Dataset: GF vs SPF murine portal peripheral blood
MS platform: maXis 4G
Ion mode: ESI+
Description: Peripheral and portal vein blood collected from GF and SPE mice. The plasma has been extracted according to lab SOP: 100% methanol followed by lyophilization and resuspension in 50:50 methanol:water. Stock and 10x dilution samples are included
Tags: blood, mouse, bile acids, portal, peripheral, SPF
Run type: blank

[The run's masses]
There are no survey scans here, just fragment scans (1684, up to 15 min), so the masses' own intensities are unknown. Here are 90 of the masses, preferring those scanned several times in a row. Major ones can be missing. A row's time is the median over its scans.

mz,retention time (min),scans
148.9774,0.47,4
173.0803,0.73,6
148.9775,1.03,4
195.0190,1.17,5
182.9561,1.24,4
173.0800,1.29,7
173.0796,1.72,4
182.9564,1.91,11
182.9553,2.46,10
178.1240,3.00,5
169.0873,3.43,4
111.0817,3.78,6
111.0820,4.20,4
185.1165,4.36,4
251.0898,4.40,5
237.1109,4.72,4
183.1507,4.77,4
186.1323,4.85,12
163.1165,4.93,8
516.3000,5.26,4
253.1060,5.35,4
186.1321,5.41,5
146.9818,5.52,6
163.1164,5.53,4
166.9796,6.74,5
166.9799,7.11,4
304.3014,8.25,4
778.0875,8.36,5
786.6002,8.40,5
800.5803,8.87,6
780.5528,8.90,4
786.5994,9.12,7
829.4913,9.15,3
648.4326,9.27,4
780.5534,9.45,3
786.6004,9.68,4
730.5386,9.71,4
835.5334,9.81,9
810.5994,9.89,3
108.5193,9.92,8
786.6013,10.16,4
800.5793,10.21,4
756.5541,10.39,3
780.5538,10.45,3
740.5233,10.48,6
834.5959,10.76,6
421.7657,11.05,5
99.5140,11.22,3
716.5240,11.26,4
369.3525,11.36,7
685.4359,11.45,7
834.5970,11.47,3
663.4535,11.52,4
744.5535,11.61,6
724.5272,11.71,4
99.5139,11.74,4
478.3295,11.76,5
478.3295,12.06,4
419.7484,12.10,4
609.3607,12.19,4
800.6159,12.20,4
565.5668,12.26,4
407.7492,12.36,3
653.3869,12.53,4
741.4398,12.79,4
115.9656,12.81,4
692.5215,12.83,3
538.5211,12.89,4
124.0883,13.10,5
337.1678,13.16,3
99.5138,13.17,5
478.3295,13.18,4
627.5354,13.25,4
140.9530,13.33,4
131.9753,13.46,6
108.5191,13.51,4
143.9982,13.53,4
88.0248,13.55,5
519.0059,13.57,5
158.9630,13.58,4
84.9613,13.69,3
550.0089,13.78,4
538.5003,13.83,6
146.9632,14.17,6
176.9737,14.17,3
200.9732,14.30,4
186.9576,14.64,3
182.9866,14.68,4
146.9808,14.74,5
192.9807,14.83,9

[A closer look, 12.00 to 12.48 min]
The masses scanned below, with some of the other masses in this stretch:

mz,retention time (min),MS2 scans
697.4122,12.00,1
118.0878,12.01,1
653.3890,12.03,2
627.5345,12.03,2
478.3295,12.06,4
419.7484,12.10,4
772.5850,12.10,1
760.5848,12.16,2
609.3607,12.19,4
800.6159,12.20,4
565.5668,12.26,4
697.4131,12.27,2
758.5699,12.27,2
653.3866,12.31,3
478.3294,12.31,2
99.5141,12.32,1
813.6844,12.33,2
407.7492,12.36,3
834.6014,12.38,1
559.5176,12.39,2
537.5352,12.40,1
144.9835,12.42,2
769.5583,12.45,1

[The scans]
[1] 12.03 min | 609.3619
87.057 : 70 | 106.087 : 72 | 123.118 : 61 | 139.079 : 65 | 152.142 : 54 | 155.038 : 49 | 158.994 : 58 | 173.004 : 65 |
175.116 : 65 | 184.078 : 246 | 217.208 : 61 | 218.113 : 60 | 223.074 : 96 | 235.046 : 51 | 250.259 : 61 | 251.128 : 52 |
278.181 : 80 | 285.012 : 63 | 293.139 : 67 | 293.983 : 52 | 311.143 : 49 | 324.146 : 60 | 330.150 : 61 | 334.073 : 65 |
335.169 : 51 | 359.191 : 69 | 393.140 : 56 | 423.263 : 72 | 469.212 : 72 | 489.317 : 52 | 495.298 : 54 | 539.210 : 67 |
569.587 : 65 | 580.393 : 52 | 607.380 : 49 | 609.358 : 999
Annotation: Unassigned.

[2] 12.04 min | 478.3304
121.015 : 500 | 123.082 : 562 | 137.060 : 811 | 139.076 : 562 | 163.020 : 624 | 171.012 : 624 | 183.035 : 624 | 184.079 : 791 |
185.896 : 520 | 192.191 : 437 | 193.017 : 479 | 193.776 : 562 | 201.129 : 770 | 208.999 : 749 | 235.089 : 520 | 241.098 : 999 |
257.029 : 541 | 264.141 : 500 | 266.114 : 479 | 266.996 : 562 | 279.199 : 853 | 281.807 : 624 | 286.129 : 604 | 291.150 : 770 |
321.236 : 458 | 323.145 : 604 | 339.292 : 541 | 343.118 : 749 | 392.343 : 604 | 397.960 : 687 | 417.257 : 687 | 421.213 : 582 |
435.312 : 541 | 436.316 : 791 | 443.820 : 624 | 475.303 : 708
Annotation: Ion formula probably C24H49NO6P+. A better scan would help confirm this.

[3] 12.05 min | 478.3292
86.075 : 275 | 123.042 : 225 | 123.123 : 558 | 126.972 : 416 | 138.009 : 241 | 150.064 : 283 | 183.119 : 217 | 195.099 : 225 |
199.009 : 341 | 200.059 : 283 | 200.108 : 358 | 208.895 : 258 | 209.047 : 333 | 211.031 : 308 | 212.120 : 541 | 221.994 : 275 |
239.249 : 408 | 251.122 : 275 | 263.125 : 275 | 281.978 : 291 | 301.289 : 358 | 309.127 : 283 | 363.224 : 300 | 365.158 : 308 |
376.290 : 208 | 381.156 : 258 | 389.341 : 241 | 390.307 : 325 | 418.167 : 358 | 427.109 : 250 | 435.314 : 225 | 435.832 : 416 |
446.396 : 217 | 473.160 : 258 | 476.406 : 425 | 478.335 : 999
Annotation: Ion formula probably C24H49NO6P+. A better scan would help confirm this.

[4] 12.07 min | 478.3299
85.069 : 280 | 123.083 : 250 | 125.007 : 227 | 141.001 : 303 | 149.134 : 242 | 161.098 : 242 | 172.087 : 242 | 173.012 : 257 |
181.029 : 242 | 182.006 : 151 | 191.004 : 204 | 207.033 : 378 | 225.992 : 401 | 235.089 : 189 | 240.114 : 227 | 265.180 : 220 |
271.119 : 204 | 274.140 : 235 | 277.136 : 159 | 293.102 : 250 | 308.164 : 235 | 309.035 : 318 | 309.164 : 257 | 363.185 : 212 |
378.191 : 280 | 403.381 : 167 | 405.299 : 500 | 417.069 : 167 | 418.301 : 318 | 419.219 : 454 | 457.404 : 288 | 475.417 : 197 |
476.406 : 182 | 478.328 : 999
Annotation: Ion formula probably C24H49NO6P+. A better scan would help confirm this.

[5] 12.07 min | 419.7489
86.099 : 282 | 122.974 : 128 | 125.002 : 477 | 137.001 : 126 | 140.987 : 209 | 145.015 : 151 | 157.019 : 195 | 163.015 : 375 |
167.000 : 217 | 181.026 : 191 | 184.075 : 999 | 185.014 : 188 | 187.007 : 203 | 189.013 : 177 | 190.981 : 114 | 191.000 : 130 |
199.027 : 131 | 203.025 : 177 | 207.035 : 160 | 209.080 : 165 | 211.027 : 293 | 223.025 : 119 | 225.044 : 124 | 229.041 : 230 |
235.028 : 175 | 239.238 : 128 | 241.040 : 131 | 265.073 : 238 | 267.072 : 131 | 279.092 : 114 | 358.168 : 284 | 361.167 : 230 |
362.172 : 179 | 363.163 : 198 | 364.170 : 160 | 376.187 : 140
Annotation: No annotation.

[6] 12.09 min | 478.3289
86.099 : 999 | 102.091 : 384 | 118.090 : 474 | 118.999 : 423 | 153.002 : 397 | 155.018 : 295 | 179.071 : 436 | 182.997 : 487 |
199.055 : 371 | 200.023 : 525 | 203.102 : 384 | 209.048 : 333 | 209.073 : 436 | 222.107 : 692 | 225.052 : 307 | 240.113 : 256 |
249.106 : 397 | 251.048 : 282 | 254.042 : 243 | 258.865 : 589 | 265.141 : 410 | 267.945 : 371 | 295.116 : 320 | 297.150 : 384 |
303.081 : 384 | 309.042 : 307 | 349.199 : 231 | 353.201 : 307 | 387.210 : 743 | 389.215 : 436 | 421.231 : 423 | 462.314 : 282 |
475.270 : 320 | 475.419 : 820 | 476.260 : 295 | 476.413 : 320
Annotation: Ion formula probably C24H49NO6P+.

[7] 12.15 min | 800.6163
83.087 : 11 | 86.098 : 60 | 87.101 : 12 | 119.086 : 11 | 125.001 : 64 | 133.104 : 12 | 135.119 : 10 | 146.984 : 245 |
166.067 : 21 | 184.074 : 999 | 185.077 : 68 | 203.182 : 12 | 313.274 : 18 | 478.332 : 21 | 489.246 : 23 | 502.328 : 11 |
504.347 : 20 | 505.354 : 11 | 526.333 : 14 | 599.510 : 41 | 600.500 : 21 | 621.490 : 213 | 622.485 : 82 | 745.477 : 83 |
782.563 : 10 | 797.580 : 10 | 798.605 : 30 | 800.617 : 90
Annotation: C45H87NO8P+; most likely C45H86NO8P as [M+H]+. No structure assigned.
Fragment ions:
- m/z 86.098 C5H12N+
- m/z 125.001 C2H6O4P+
- m/z 184.074 C5H15NO4P+
- m/z 621.490 C34H70O7P+
- m/z 622.485 C33H69NO7P+
- m/z 800.617 precursor

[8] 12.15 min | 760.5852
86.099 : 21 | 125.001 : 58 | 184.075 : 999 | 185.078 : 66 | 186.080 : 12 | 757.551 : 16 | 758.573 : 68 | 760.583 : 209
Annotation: [M+H]+ of PC 34:1, C42H82NO8P (rule-based lipid annotation).
Fragment ions:
- m/z 125.001 C2H6O4P+
- m/z 184.075 C5H15NO4P+
- m/z 760.583 precursor

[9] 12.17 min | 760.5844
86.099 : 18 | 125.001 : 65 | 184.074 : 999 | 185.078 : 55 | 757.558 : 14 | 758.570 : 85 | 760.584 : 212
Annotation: phosphatidylcholine; PC 34:1; C42H82NO8P; [M+H]+.
Fragment ions:
- m/z 125.001 C2H6O4P+
- m/z 184.074 C5H15NO4P+
- m/z 760.584 precursor

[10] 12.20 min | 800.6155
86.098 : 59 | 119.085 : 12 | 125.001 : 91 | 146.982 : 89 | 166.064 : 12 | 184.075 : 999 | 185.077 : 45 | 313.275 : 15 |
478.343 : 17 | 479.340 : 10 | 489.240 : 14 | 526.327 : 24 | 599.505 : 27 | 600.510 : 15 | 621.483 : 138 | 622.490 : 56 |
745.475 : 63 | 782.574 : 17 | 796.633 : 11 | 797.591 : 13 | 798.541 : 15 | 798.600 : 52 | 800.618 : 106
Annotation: C45H87NO8P+; most likely C45H86NO8P as [M+H]+. No structure assigned. Class: Glycerophospholipids.
Fragment ions:
- m/z 86.098 C5H12N+
- m/z 125.001 C2H6O4P+
- m/z 184.075 C5H15NO4P+
- m/z 800.618 precursor

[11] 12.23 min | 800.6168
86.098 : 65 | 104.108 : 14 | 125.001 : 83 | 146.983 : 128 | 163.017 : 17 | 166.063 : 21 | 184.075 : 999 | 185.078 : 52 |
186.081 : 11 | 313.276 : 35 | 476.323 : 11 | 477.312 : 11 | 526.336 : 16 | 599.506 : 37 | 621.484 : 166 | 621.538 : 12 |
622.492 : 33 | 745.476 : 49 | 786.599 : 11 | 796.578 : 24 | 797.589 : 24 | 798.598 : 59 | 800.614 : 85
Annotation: C45H87NO8P+; most likely C45H86NO8P as [M+H]+. No structure assigned.
Fragment ions:
- m/z 125.001 C2H6O4P+
- m/z 184.075 C5H15NO4P+
- m/z 800.614 precursor

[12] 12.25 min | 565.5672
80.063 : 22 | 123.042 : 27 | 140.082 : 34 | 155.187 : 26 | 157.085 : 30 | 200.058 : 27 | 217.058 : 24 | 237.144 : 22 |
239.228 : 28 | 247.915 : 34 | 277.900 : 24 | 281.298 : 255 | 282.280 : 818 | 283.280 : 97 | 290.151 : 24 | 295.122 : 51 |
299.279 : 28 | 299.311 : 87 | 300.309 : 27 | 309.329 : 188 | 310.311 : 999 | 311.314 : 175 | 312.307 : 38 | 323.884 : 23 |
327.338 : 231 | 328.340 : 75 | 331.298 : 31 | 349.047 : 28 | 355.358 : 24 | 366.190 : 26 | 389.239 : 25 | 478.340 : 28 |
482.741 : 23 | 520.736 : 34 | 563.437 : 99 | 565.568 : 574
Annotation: Likely N-[2-(hexadecanoylamino)ethyl]octadecanamide, CCCCCCCCCCCCCCCCCC(=O)NCCNC(=O)CCCCCCCCCCCCCCC or a close isomer (C36H72N2O2, [M+H]+). Class: Fatty Acyls. A better scan would help confirm this.
Fragment ions:
- m/z 281.298 C18H37N2+
- m/z 309.329 C20H41N2+
- m/z 310.311 C20H40NO+
- m/z 327.338 C20H43N2O+
- m/z 565.568 precursor

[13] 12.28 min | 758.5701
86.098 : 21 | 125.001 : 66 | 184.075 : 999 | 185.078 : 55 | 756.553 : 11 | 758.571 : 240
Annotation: Level 3: PC 34:2 | C42H80NO8P | [M+H]+. Sum composition; the individual chains are not resolved.
Fragment ions:
- m/z 125.001 C2H6O4P+
- m/z 184.075 C5H15NO4P+
- m/z 758.571 precursor

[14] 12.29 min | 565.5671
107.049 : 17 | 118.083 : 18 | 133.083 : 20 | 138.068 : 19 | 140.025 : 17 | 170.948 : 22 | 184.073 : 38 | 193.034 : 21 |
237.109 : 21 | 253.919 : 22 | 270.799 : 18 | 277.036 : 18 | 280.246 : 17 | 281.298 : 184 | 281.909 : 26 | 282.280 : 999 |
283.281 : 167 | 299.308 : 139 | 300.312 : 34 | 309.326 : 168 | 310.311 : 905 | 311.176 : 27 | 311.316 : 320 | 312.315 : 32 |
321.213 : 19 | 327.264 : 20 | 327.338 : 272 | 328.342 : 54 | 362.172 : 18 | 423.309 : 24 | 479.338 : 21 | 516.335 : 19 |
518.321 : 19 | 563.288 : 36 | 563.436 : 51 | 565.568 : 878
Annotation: Likely N-[2-(hexadecanoylamino)ethyl]octadecanamide, CCCCCCCCCCCCCCCCCC(=O)NCCNC(=O)CCCCCCCCCCCCCCC or a close isomer (C36H72N2O2, [M+H]+).
Fragment ions:
- m/z 281.298 C18H37N2+
- m/z 282.280 C18H36NO+
- m/z 299.308 C18H39N2O+
- m/z 310.311 C20H40NO+
- m/z 327.338 C20H43N2O+
- m/z 565.568 precursor

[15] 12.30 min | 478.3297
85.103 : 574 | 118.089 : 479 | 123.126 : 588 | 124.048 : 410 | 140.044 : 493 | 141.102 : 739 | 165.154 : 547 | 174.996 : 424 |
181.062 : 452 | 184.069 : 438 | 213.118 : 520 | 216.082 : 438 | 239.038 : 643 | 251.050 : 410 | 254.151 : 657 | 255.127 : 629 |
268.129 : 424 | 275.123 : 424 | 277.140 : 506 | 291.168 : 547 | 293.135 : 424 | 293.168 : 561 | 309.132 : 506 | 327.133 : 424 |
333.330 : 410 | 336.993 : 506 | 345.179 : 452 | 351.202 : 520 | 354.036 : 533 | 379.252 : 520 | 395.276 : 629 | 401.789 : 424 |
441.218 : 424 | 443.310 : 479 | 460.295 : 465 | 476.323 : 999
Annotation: Ion formula probably C24H49NO6P+. A better scan would help confirm this.

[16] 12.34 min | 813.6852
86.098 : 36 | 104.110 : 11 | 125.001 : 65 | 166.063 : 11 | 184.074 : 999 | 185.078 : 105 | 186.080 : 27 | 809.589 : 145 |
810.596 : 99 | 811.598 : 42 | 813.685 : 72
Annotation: SM 42:2;O2, C47H93N2O6P, [M+H]+; sphingomyelin by its class-specific fragments. Only the total of carbons and double bonds is known.
Fragment ions:
- m/z 125.001 C2H6O4P+
- m/z 184.074 C5H15NO4P+
- m/z 813.685 precursor

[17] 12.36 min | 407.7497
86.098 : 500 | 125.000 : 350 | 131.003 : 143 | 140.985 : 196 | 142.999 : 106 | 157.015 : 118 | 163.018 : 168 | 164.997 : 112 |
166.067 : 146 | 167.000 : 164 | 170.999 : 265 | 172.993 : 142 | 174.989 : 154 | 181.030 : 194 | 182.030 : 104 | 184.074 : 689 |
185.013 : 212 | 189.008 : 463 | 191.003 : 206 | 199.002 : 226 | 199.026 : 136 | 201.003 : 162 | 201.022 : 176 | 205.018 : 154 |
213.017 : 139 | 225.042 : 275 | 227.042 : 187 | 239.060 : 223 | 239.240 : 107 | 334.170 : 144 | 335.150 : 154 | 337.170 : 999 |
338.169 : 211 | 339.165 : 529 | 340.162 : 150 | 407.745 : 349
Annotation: No annotation.

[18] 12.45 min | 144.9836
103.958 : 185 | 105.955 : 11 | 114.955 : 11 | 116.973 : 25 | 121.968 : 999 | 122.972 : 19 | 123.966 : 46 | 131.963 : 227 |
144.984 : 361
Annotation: Reads as chromium adduct ion (CrC2H7NO3+). A better scan would help confirm this.

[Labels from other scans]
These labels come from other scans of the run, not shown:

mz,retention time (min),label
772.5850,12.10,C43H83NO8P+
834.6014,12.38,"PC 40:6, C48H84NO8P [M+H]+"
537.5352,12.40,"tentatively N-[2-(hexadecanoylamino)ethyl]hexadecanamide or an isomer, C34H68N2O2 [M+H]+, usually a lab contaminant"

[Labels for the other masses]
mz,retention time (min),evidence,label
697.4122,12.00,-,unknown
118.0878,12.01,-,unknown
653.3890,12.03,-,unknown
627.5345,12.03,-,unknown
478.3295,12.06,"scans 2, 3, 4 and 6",tentatively C24H49NO6P+
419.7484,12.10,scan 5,unknown
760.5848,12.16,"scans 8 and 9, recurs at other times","PC 34:1, C42H82NO8P [M+H]+ (perhaps background, or a peak's tail)"
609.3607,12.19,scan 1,unknown
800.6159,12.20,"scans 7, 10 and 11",probably C45H86NO8P [M+H]+
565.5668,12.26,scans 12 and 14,"likely N-[2-(hexadecanoylamino)ethyl]octadecanamide or an isomer, C36H72N2O2 [M+H]+, usually a lab contaminant"
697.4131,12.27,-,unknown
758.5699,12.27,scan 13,"PC 34:2, C42H80NO8P [M+H]+"
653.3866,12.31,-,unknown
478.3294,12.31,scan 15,tentatively C24H49NO6P+
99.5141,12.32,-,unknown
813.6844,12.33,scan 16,"SM 42:2;O2, C47H93N2O6P [M+H]+"
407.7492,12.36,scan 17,unknown
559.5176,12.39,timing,"probably [M+Na]+ of the molecule that gives 537.5352 (tentatively N-[2-(hexadecanoylamino)ethyl]hexadecanamide or an isomer), usually a lab contaminant"
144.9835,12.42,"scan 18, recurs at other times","probably a chromium adduct ion (perhaps background, or a peak's tail)"
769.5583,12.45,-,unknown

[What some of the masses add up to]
- At 12.40 min, 2 masses probably come from one molecule, tentatively N-[2-(hexadecanoylamino)ethyl]hexadecanamide or an isomer (C34H68N2O2), usually a lab contaminant: 537.5352 [M+H]+ and 559.5176 [M+Na]+.